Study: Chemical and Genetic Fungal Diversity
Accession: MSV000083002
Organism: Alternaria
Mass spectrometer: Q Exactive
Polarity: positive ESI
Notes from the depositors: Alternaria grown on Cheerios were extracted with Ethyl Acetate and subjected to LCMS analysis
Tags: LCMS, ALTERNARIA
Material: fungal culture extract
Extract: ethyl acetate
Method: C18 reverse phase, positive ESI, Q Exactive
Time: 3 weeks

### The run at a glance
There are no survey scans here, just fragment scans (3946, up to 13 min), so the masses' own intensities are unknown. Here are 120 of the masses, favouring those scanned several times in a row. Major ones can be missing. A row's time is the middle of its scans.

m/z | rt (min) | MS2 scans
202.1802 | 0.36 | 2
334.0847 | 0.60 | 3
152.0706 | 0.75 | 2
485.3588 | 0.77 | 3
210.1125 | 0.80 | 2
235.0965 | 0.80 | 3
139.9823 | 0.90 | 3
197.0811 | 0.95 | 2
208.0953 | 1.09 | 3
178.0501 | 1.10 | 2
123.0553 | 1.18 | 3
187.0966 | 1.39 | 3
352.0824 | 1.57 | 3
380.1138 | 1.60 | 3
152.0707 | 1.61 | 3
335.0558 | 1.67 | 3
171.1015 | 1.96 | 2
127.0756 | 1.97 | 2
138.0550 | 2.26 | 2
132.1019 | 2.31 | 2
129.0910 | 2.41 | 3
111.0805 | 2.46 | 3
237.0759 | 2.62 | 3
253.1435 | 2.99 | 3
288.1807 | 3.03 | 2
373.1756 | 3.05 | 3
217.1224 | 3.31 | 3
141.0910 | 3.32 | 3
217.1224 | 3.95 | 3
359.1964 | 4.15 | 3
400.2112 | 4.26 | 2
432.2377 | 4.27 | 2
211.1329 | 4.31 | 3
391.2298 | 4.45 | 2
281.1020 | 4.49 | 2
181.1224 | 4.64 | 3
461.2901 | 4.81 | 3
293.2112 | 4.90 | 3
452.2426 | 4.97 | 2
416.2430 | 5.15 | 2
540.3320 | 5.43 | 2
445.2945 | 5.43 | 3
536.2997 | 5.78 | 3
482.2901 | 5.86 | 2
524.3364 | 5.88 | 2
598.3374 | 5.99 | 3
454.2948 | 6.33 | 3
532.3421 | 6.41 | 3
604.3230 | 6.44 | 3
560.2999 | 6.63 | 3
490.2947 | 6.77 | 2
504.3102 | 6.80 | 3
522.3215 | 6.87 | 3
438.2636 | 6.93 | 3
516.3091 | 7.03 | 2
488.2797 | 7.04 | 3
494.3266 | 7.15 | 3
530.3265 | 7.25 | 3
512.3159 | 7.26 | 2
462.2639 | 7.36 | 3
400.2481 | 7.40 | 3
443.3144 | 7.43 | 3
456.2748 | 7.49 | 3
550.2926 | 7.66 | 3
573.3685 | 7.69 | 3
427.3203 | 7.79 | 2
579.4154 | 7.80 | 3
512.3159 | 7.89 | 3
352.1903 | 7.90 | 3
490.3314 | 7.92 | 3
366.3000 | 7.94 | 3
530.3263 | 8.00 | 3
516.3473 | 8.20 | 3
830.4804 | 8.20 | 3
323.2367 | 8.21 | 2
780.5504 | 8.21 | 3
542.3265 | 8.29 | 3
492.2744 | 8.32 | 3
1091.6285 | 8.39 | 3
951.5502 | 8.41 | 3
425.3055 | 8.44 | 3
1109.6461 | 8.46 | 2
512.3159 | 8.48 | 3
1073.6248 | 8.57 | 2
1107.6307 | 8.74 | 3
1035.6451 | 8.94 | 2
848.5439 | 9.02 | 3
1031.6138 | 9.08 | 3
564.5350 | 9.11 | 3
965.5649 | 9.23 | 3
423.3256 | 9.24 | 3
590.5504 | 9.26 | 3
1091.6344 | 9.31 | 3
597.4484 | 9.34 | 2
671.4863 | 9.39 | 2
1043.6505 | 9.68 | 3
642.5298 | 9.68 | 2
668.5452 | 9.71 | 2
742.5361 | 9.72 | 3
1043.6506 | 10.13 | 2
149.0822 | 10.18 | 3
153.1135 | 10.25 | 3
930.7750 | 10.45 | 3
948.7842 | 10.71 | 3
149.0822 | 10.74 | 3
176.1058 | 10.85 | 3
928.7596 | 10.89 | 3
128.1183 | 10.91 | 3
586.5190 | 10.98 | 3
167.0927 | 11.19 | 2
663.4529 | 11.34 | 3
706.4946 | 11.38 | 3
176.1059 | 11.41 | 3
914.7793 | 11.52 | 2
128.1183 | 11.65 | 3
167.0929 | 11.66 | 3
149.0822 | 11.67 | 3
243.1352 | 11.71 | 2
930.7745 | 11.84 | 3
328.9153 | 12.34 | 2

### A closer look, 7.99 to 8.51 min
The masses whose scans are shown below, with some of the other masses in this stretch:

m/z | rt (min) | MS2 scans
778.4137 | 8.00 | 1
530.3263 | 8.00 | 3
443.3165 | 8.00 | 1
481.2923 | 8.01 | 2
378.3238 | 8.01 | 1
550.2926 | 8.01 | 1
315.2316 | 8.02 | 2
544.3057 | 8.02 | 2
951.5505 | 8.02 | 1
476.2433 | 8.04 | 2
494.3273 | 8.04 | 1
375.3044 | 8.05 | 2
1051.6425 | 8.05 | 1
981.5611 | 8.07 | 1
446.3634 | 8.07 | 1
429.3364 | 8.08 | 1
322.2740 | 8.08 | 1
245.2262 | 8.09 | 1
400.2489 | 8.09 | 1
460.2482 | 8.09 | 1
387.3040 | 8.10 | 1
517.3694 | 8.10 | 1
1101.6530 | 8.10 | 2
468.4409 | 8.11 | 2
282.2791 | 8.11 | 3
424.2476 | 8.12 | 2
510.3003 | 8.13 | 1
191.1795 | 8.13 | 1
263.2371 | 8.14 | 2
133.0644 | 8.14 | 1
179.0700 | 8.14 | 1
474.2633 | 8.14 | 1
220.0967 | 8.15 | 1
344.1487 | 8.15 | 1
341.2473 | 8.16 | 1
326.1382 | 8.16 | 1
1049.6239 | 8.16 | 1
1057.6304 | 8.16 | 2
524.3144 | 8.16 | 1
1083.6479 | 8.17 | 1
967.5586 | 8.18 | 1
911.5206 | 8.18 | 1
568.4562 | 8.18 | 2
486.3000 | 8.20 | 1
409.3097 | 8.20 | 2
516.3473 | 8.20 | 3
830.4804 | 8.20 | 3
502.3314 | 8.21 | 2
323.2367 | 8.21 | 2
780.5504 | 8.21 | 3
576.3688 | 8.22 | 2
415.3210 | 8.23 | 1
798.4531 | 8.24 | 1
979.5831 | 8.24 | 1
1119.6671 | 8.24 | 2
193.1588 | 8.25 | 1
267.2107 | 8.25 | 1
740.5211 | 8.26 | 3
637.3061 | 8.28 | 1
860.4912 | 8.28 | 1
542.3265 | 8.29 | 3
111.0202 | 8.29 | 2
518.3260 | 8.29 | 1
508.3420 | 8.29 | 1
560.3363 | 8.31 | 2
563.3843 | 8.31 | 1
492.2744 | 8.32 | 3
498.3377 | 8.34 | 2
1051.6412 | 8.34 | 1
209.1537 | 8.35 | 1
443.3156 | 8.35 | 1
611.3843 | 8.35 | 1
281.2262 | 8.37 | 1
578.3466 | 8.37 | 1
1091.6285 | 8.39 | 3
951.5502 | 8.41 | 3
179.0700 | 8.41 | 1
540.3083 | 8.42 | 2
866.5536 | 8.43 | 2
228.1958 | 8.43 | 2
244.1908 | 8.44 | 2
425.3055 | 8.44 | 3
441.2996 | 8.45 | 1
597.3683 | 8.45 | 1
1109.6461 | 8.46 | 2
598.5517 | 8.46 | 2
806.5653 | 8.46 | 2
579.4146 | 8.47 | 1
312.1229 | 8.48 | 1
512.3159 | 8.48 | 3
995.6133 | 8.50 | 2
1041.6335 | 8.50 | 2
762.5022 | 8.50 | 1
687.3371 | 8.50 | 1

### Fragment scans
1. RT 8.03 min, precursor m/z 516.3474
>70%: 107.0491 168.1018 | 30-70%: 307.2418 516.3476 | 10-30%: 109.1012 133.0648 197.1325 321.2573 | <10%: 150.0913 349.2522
Level 4: C34H46NO3+.
Annotated peaks: m/z 516.3476 C34H46NO3+ precursor; m/z 349.2522 C25H33O+; m/z 321.2573 C24H33+; m/z 307.2418 C23H31+; m/z 197.1325 C15H17+; m/z 168.1018 C9H14NO2+; m/z 150.0913 C9H12NO+; m/z 133.0648 C9H9O+; m/z 109.1012 C8H13+; m/z 107.0491 C7H7O+

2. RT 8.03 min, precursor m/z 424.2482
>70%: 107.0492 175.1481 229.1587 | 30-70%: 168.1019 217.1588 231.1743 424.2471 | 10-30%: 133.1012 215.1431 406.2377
Composition C26H34NO4+; not identified further.
Annotated peaks: m/z 424.2471 C26H34NO4+ precursor; m/z 406.2377 C26H32NO3+ (H2O lost); m/z 231.1743 C16H23O+; m/z 229.1587 C16H21O+; m/z 217.1588 C15H21O+; m/z 215.1431 C15H19O+; m/z 175.1481 C13H19+; m/z 168.1019 C9H14NO2+; m/z 107.0492 C7H7O+

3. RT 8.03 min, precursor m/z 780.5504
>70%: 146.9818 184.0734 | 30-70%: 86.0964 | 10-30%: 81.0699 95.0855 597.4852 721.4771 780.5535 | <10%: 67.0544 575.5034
Composition C42H80NNaO8P+; not identified further. Class: Glycerophospholipids.
Annotated peaks: m/z 780.5535 C42H80NNaO8P+ precursor; m/z 721.4771 C39H71NaO8P+ (C3H9N lost); m/z 575.5034 C37H67O4+; m/z 146.9818 C2H5NaO4P+; m/z 95.0855 C7H11+; m/z 86.0964 C5H12N+; m/z 81.0699 C6H9+; m/z 67.0544 C5H7+

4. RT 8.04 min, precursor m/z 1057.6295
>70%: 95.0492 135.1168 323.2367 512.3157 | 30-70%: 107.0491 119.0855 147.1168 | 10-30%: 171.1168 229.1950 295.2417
Low-mass fragments fit 171.1168 C13H15+, 119.0855 C9H11+, 107.0491 C7H7O+, 95.0492 C6H7O+.

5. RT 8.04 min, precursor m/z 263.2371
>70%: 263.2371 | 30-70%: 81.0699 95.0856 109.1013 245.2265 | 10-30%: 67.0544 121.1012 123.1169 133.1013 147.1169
Composition C18H31O+; not identified further. May be an in-source fragment.
Annotated peaks: m/z 263.2371 C18H31O+ precursor; m/z 245.2265 C18H29+ (H2O lost); m/z 123.1169 C9H15+; m/z 109.1013 C8H13+; m/z 95.0856 C7H11+; m/z 81.0699 C6H9+; m/z 67.0544 C5H7+

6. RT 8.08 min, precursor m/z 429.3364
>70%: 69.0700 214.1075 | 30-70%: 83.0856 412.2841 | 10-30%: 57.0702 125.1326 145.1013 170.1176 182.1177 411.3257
Likely formula C28H44O3 ([M+H]+, ion C28H45O3+).
Annotated peaks: m/z 411.3257 C28H43O2+ (H2O lost); m/z 145.1013 C11H13+; m/z 125.1326 C9H17+; m/z 83.0856 C6H11+; m/z 69.0700 C5H9+; m/z 57.0702 C4H9+
Ranked candidates for C28H44O3 [M+H]+: Ergosterol peroxide, CC(C)C(C)C=CC(C)C1CCC2C1(C)CCC1C23C=CC2(CC(O)CCC12C)OO3 0.16; 3beta,5alpha-dihydroxyergosta-7,22-dien-6-one, CC(C)C(C)C=CC(C)C1CCC2C3=CC(=O)C4(O)CC(O)CCC4(C)C3CCC21C 0.06; other 0.78

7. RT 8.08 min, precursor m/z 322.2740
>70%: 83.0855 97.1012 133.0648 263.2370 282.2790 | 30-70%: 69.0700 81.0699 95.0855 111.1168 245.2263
Composition C20H36NO2+; not identified further.
Annotated peaks: m/z 263.2370 C18H31O+ (C2H5NO lost); m/z 245.2263 C18H29+ (C2H7NO2 lost); m/z 133.0648 C9H9O+; m/z 111.1168 C8H15+; m/z 97.1012 C7H13+; m/z 95.0855 C7H11+; m/z 83.0855 C6H11+; m/z 81.0699 C6H9+; m/z 69.0700 C5H9+

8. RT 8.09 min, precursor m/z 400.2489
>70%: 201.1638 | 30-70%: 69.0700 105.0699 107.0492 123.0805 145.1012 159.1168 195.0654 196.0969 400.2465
Likely formula C24H33NO4 ([M+H]+, ion C24H34NO4+).
Annotated peaks: m/z 400.2465 C24H34NO4+ precursor; m/z 201.1638 C15H21+; m/z 196.0969 C10H14NO3+; m/z 195.0654 C10H11O4+; m/z 159.1168 C12H15+; m/z 145.1012 C11H13+; m/z 123.0805 C8H11O+; m/z 107.0492 C7H7O+; m/z 105.0699 C8H9+; m/z 69.0700 C5H9+

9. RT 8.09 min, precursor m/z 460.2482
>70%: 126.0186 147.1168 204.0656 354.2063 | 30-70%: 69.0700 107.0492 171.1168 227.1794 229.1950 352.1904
Composition C29H34NO4+; not identified further.
Annotated peaks: m/z 354.2063 C22H28NO3+; m/z 352.1904 C22H26NO3+; m/z 229.1950 C17H25+; m/z 227.1794 C17H23+; m/z 204.0656 C11H10NO3+; m/z 171.1168 C13H15+; m/z 126.0186 C5H4NO3+; m/z 107.0492 C7H7O+; m/z 69.0700 C5H9+

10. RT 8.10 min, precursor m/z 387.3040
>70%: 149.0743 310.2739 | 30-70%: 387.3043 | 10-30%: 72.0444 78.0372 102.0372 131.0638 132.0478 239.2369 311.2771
Likely formula C21H42N2O2S ([M+H]+, ion C21H43N2O2S+).
Annotated peaks: m/z 387.3043 C21H43N2O2S+ precursor; m/z 310.2739 C19H36NO2+ (C2H7NS lost); m/z 239.2369 C16H31O+; m/z 149.0743 C5H13N2OS+; m/z 132.0478 C5H10NOS+; m/z 131.0638 C5H11N2S+; m/z 102.0372 C4H8NS+; m/z 78.0372 C2H8NS+; m/z 72.0444 C3H6NO+
Ranked candidates for C21H42N2O2S [M+H]+: CCCCCCCCCCCCCCCC(=O)NCCC(=O)NCCS (in silico) 0.14; other 0.86

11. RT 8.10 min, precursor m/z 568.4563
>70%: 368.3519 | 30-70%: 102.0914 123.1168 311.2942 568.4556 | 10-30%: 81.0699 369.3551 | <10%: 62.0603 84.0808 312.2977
Likely formula C33H61NO6 ([M+H]+, ion C33H62NO6+).
Annotated peaks: m/z 568.4556 C33H62NO6+ precursor; m/z 368.3519 C23H46NO2+; m/z 311.2942 C20H39O2+; m/z 123.1168 C9H15+; m/z 102.0914 C5H12NO+; m/z 84.0808 C5H10N+; m/z 81.0699 C6H9+; m/z 62.0603 C2H8NO+
Ranked candidates for C33H61NO6 [M+H]+: CCCCCCCCCCCCCCCCCC(=O)OCCN1C(C)(C)CC(OC(=O)CCC(=O)O)CC1(C)C (in silico) 0.22; other 0.78

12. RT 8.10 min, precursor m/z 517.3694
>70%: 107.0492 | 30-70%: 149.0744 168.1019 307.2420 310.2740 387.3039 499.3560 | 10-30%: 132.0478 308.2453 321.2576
Low-mass fragments fit 107.0492 C7H7O+.

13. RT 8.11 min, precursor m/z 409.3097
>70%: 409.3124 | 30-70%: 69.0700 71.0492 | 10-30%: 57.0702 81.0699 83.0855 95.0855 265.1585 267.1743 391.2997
Composition C28H41O2+; not identified further.
Annotated peaks: m/z 409.3124 C28H41O2+ precursor; m/z 391.2997 C28H39O+ (H2O lost); m/z 267.1743 C19H23O+; m/z 265.1585 C19H21O+; m/z 95.0855 C7H11+; m/z 83.0855 C6H11+; m/z 81.0699 C6H9+; m/z 71.0492 C4H7O+; m/z 69.0700 C5H9+; m/z 57.0702 C4H9+

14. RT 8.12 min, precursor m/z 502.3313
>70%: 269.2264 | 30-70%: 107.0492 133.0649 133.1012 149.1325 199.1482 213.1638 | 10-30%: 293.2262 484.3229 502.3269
Tentative formulas, best first: C33H44NO3+ 0.88; C25H48N3O5S+ 0.09. Assuming C33H44NO3+: fragment formulas: 293.2262 C22H29+, 269.2264 C20H29+, 213.1638 C16H21+, 199.1482 C15H19+, 149.1325 C11H17+, 133.0649 C9H9O+, 107.0492 C7H7O+.

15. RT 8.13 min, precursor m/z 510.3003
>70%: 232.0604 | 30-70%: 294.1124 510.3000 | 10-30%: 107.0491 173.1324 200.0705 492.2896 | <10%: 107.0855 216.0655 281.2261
Ion formula probably C34H40NO3+. Another ion of the same compound would help confirm this.
Annotated peaks: m/z 510.3000 C34H40NO3+ precursor; m/z 492.2896 C34H38NO2+ (H2O lost); m/z 294.1124 C18H16NO3+; m/z 281.2261 C21H29+; m/z 216.0655 C12H10NO3+; m/z 200.0705 C12H10NO2+; m/z 173.1324 C13H17+; m/z 107.0855 C8H11+; m/z 107.0491 C7H7O+

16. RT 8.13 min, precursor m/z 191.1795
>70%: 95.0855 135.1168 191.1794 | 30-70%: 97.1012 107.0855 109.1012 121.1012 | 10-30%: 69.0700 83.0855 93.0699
Composition C14H23+; not identified further.
Annotated peaks: m/z 191.1794 C14H23+ precursor; m/z 109.1012 C8H13+ (C6H10 lost); m/z 107.0855 C8H11+ (C6H12 lost); m/z 97.1012 C7H13+ (C7H10 lost); m/z 95.0855 C7H11+ (C7H12 lost); m/z 93.0699 C7H9+ (C7H14 lost); m/z 83.0855 C6H11+; m/z 69.0700 C5H9+

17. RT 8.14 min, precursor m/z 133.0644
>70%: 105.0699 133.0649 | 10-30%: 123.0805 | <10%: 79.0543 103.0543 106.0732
Composition C9H9O+; not identified further. May be an in-source fragment.
Annotated peaks: m/z 133.0649 C9H9O+ precursor; m/z 105.0699 C8H9+ (CO lost); m/z 103.0543 C8H7+ (CH2O lost); m/z 79.0543 C6H7+ (C3H2O lost)

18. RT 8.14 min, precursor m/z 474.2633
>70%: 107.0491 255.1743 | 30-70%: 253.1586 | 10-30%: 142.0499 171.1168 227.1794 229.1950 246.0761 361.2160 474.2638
Tentative formulas, best first: C30H36NO4+ 0.80; C22H40N3O6S+ 0.19. Assuming C30H36NO4+: fragments: 361.2160 C25H29O2+, 255.1743 C18H23O+, 253.1586 C18H21O+, 246.0761 C13H12NO4+, 229.1950 C17H25+, 227.1794 C17H23+, 171.1168 C13H15+, 142.0499 C6H8NO3+, 107.0491 C7H7O+.

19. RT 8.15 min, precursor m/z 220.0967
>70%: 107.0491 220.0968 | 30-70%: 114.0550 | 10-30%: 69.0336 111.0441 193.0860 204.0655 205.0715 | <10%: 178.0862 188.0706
Ion formula probably C12H14NO3+.
Annotated peaks: m/z 220.0968 C12H14NO3+ precursor; m/z 204.0655 C11H10NO3+ (CH4 lost); m/z 193.0860 C11H13O3+ (HCN lost); m/z 188.0706 C11H10NO2+ (CH4O lost); m/z 178.0862 C10H12NO2+ (C2H2O lost); m/z 114.0550 C5H8NO2+; m/z 111.0441 C6H7O2+; m/z 107.0491 C7H7O+; m/z 69.0336 C4H5O+

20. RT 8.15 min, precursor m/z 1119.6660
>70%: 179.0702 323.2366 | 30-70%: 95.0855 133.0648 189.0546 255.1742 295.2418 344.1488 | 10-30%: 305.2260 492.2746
Low-mass fragments fit 95.0855 C7H11+.

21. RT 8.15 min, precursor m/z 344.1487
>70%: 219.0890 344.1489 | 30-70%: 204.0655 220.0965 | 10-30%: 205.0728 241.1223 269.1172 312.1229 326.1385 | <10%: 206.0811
Composition C19H22NO5+; not identified further.
Annotated peaks: m/z 344.1489 C19H22NO5+ precursor; m/z 326.1385 C19H20NO4+ (H2O lost); m/z 312.1229 C18H18NO4+ (CH4O lost); m/z 269.1172 C17H17O3+ (C2H5NO2 lost); m/z 241.1223 C16H17O2+; m/z 220.0965 C12H14NO3+; m/z 219.0890 C12H13NO3+•; m/z 206.0811 C11H12NO3+; m/z 205.0728 C11H11NO3+•; m/z 204.0655 C11H10NO3+

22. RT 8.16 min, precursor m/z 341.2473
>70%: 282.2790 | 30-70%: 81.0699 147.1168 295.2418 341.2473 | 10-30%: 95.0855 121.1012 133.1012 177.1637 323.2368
Composition C23H33O2+; not identified further.
Annotated peaks: m/z 341.2473 C23H33O2+ precursor; m/z 323.2368 C23H31O+ (H2O lost); m/z 295.2418 C22H31+ (CH2O2 lost); m/z 177.1637 C13H21+; m/z 95.0855 C7H11+; m/z 81.0699 C6H9+

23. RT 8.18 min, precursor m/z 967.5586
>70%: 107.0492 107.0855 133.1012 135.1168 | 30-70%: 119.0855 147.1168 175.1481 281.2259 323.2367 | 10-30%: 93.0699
Low-mass fragments fit 119.0855 C9H11+, 107.0855 C8H11+, 107.0492 C7H7O+, 93.0699 C7H9+.

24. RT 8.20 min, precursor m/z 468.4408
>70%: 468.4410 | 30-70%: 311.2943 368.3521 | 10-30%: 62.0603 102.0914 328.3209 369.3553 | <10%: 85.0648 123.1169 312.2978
Tentatively CCCCCCCCCCCCCCCCCC(=O)OCCN1C(C)(C)CC(O)CC1(C)C or a related isomer (C29H57NO3, [M+H]+). Class: Fatty Acyls.
Annotated peaks: m/z 468.4410 C29H58NO3+ precursor; m/z 368.3521 C23H46NO2+; m/z 328.3209 C20H42NO2+; m/z 311.2943 C20H39O2+; m/z 123.1169 C9H15+; m/z 102.0914 C5H12NO+; m/z 85.0648 C5H9O+; m/z 62.0603 C2H8NO+

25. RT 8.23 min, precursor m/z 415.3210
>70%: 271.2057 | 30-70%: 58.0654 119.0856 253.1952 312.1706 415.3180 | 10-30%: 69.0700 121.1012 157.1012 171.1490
Tentatively diosgenin, CC1CCC2(OC1)OC1CC3C4CC=C5CC(O)CCC5(C)C4CCC3(C)C1C2C (C27H42O3, [M+H]+).
Annotated peaks: m/z 415.3180 C27H43O3+ precursor; m/z 271.2057 C19H27O+; m/z 253.1952 C19H25+; m/z 157.1012 C12H13+; m/z 119.0856 C9H11+; m/z 69.0700 C5H9+
Ranked candidates for C27H42O3 [M+H]+: diosgenin, CC1CCC2(OC1)OC1CC3C4CC=C5CC(O)CCC5(C)C4CCC3(C)C1C2C 0.51; CC1CCC2(OC1)OC1CC3C4CC(O)C5CC=CCC5(C)C4CCC3(C)C1C2C 0.05; Pseudodiosgenin, CC1=C(CCC(C)CO)OC2CC3C4CC=C5CC(O)CCC5(C)C4CCC3(C)C12 0.04; other 0.40

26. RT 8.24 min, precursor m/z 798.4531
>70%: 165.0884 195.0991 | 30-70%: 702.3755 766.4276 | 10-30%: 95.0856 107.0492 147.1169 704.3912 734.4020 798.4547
Precursor loses CH4O to 766.4276. Low-mass fragments fit 107.0492 C7H7O+, 95.0856 C7H11+.

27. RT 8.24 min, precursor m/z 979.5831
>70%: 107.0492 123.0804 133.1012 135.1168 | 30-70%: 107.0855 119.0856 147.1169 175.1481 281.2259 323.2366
Low-mass fragments fit 123.0804 C8H11O+, 119.0856 C9H11+, 107.0855 C8H11+, 107.0492 C7H7O+.

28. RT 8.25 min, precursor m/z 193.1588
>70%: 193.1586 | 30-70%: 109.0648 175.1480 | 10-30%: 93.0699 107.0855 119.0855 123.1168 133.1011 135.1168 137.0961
Composition C13H21O+; not identified further.
Annotated peaks: m/z 193.1586 C13H21O+ precursor; m/z 175.1480 C13H19+ (H2O lost); m/z 137.0961 C9H13O+ (C4H8 lost); m/z 123.1168 C9H15+ (C4H6O lost); m/z 119.0855 C9H11+ (C4H10O lost); m/z 109.0648 C7H9O+ (C6H12 lost); m/z 107.0855 C8H11+ (C5H10O lost); m/z 93.0699 C7H9+
Ranked candidates for C13H20O [M+H]+: Ionone, CC(=O)C=CC1C(C)=CCCC1(C)C 0.39; pseudoionone, CC(=O)C=CC=C(C)CCC=C(C)C 0.10; 7-methyl-4-propan-2-yl-1,3,3a,4,5,7a-hexahydroinden-2-one, CC1=CCC(C(C)C)C2CC(=O)CC12 0.04; other 0.47

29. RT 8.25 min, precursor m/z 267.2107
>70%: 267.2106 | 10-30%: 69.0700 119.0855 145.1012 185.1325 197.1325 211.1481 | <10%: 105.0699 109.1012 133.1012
Composition C20H27+; not identified further.
Annotated peaks: m/z 267.2106 C20H27+ precursor; m/z 211.1481 C16H19+ (C4H8 lost); m/z 197.1325 C15H17+ (C5H10 lost); m/z 185.1325 C14H17+ (C6H10 lost); m/z 145.1012 C11H13+; m/z 119.0855 C9H11+; m/z 109.1012 C8H13+; m/z 105.0699 C8H9+; m/z 69.0700 C5H9+

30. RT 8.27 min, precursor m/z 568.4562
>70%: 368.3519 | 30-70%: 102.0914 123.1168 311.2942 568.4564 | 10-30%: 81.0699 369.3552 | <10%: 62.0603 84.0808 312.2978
Likely formula C33H61NO6 ([M+H]+, ion C33H62NO6+). Class: Fatty Acyls.
Annotated peaks: m/z 568.4564 C33H62NO6+ precursor; m/z 368.3519 C23H46NO2+; m/z 311.2942 C20H39O2+; m/z 123.1168 C9H15+; m/z 102.0914 C5H12NO+; m/z 84.0808 C5H10N+; m/z 81.0699 C6H9+; m/z 62.0603 C2H8NO+
Ranked candidates for C33H61NO6 [M+H]+: CCCCCCCCCCCCCCCCCC(=O)OCCN1C(C)(C)CC(OC(=O)CCC(=O)O)CC1(C)C (in silico) 0.22; other 0.78

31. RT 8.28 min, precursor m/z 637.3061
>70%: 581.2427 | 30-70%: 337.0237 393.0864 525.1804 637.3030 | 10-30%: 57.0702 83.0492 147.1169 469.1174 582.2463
Ion formula probably C33H51O8P2+.
Annotated peaks: m/z 637.3030 C33H51O8P2+ precursor; m/z 581.2427 C29H43O8P2+ (C4H8 lost); m/z 525.1804 C25H35O8P2+; m/z 469.1174 C21H27O8P2+; m/z 393.0864 C15H23O8P2+; m/z 337.0237 C11H15O8P2+; m/z 83.0492 C5H7O+; m/z 57.0702 C4H9+
Ranked candidates for C33H50O8P2 [M+H]+: CC(C)(C)c1ccc(OP2(=O)OCC3(CO2)COP(=O)(Oc2ccc(C(C)(C)C)cc2C(C)(C)C)OC3)c(C(C)(C)C)c1 0.47; other 0.53

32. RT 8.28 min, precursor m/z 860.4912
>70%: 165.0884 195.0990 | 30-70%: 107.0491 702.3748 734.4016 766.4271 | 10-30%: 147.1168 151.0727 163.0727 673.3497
Low-mass fragments fit 107.0491 C7H7O+.

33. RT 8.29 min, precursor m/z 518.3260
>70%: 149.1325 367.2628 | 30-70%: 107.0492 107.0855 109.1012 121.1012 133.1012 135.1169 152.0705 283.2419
Ion formula probably C33H44NO4+. This scan alone may not settle the call.
Annotated peaks: m/z 367.2628 C25H35O2+; m/z 283.2419 C21H31+; m/z 152.0705 C8H10NO2+; m/z 149.1325 C11H17+; m/z 109.1012 C8H13+; m/z 107.0855 C8H11+; m/z 107.0492 C7H7O+

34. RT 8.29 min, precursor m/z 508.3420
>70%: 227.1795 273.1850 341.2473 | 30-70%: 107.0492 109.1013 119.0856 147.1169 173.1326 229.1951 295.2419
The ion is best explained as C32H46NO4+.
Annotated peaks: m/z 341.2473 C23H33O2+; m/z 295.2419 C22H31+; m/z 273.1850 C18H25O2+; m/z 229.1951 C17H25+; m/z 227.1795 C17H23+; m/z 173.1326 C13H17+; m/z 119.0856 C9H11+; m/z 109.1013 C8H13+; m/z 107.0492 C7H7O+

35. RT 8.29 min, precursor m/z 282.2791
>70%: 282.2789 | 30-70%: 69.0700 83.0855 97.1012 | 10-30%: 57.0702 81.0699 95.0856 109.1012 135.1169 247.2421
Composition C18H36NO+; not identified further.
Annotated peaks: m/z 282.2789 C18H36NO+ precursor; m/z 247.2421 C18H31+ (H2O + NH3 lost); m/z 109.1012 C8H13+; m/z 97.1012 C7H13+; m/z 95.0856 C7H11+; m/z 83.0855 C6H11+; m/z 81.0699 C6H9+; m/z 69.0700 C5H9+; m/z 57.0702 C4H9+

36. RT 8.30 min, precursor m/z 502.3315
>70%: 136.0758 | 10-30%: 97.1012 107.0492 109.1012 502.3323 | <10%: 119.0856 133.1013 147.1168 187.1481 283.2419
Precursor ion composition C33H44NO3+; no structure assigned.
Annotated peaks: m/z 502.3323 C33H44NO3+ precursor; m/z 283.2419 C21H31+; m/z 187.1481 C14H19+; m/z 136.0758 C8H10NO+; m/z 119.0856 C9H11+; m/z 109.1012 C8H13+; m/z 107.0492 C7H7O+; m/z 97.1012 C7H13+

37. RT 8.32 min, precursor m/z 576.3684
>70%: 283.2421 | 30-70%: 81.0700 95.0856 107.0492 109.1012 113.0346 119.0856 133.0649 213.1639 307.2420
Tentative formulas, best first: C36H50NO5+ 0.76. Assuming C36H50NO5+: assigned product ions: 307.2420 C23H31+, 283.2421 C21H31+, 213.1639 C16H21+, 133.0649 C9H9O+, 119.0856 C9H11+, 109.1012 C8H13+, 107.0492 C7H7O+, 95.0856 C7H11+, 81.0700 C6H9+.

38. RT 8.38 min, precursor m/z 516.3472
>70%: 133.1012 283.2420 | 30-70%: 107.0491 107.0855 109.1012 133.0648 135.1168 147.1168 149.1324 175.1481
Level 4: C34H46NO3+.
Annotated peaks: m/z 283.2420 C21H31+; m/z 175.1481 C13H19+; m/z 149.1324 C11H17+; m/z 133.0648 C9H9O+; m/z 109.1012 C8H13+; m/z 107.0855 C8H11+; m/z 107.0491 C7H7O+

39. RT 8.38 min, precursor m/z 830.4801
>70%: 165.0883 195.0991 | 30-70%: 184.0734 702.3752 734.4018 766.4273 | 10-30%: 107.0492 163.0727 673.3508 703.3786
Low-mass fragments fit 107.0492 C7H7O+.

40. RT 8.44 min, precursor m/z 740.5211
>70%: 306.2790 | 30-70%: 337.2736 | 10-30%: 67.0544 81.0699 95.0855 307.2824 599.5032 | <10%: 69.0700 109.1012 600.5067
Likely formula C41H74NO8P ([M+H]+, ion C41H75NO8P+).
Annotated peaks: m/z 599.5032 C39H67O4+; m/z 337.2736 C21H37O3+; m/z 306.2790 C20H36NO+; m/z 109.1012 C8H13+; m/z 95.0855 C7H11+; m/z 81.0699 C6H9+; m/z 69.0700 C5H9+; m/z 67.0544 C5H7+

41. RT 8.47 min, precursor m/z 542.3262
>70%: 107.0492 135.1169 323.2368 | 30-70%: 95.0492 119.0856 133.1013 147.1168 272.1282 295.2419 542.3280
Ion formula probably C35H44NO4+.
Annotated peaks: m/z 542.3280 C35H44NO4+ precursor; m/z 323.2368 C23H31O+; m/z 295.2419 C22H31+; m/z 272.1282 C16H18NO3+; m/z 119.0856 C9H11+; m/z 107.0492 C7H7O+; m/z 95.0492 C6H7O+

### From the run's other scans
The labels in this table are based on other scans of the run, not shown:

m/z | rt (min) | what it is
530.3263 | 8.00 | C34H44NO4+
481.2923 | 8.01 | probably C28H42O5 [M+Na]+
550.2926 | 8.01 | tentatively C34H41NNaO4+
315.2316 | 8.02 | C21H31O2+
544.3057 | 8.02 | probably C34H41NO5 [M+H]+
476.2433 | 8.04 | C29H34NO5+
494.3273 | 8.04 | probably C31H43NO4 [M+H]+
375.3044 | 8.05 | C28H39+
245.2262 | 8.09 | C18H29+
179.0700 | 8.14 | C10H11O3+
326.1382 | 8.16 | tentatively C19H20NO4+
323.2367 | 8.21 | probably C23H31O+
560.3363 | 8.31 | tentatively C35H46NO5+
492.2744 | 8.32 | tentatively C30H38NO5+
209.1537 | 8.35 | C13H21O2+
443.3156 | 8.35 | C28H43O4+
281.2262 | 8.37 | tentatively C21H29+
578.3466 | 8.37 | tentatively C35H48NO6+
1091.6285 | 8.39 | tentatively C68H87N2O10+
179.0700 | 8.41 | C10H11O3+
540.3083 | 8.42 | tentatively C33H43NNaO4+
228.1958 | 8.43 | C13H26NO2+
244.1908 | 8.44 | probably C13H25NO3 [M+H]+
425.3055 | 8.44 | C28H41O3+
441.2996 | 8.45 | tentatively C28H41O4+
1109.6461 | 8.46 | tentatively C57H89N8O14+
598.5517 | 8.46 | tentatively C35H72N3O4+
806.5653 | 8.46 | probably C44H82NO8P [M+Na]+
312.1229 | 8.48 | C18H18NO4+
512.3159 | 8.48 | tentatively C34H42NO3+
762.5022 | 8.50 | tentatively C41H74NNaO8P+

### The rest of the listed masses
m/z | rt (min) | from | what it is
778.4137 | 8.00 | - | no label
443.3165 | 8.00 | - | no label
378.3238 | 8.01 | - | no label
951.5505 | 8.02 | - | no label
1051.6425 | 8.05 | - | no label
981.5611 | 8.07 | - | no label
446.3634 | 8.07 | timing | probably [M+NH4]+ of the molecule that gives 429.3364 (C28H44O3)
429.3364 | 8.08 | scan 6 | probably C28H44O3 [M+H]+
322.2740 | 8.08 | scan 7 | C20H36NO2+
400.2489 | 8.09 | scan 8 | probably C24H33NO4 [M+H]+
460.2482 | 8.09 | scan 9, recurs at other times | C29H34NO4+ (perhaps background, or a peak's tail)
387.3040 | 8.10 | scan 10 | probably C21H42N2O2S [M+H]+
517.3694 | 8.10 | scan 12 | no label
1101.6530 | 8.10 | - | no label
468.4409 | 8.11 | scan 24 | tentatively CCCCCCCCCCCCCCCCCC(=O)OCCN1C(C)(C)CC(O)CC1(C)C or an isomer, C29H57NO3 [M+H]+, usually a lab contaminant
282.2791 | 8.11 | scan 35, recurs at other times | C18H36NO+ (perhaps background, or a peak's tail)
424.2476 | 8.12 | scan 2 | C26H34NO4+
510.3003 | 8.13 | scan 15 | tentatively C34H40NO3+
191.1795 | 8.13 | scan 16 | C14H23+
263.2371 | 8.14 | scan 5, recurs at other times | C18H31O+ (perhaps background, or a peak's tail)
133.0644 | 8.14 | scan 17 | C9H9O+
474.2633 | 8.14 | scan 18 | no label
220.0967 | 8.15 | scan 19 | tentatively C12H14NO3+
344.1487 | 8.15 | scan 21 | C19H22NO5+
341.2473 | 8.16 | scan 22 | C23H33O2+
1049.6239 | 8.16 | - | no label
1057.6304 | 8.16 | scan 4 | no label
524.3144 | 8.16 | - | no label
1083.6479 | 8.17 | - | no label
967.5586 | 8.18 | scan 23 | no label
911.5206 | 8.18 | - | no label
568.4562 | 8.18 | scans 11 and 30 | probably C33H61NO6 [M+H]+
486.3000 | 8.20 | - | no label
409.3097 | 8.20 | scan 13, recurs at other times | C28H41O2+ (perhaps background, or a peak's tail)
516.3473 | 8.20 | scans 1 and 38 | C34H46NO3+
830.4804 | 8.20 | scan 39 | no label
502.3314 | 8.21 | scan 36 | C33H44NO3+
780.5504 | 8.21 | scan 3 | C42H80NNaO8P+
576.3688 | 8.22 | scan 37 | no label
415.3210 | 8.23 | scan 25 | tentatively diosgenin, C27H42O3 [M+H]+
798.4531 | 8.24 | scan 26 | no label
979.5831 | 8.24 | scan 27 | no label
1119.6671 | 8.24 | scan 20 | no label
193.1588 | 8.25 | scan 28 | C13H21O+
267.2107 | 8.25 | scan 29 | C20H27+
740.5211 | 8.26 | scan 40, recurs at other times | probably C41H74NO8P [M+H]+ (perhaps background, or a peak's tail)
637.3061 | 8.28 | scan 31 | tentatively C33H51O8P2+
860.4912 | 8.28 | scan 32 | no label
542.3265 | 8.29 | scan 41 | tentatively C35H44NO4+
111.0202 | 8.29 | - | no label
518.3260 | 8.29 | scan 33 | tentatively C33H44NO4+
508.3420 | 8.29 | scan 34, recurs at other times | C32H46NO4+ (perhaps background, or a peak's tail)
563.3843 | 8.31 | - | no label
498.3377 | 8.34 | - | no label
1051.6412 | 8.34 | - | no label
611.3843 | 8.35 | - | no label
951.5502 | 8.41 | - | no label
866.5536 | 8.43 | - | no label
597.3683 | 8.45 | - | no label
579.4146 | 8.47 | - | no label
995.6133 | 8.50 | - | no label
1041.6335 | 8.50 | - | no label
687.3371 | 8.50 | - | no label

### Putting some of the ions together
- At 8.08 min, 2 masses probably come from one molecule, C28H44O3: 429.3364 [M+H]+ and 446.3634 [M+NH4]+.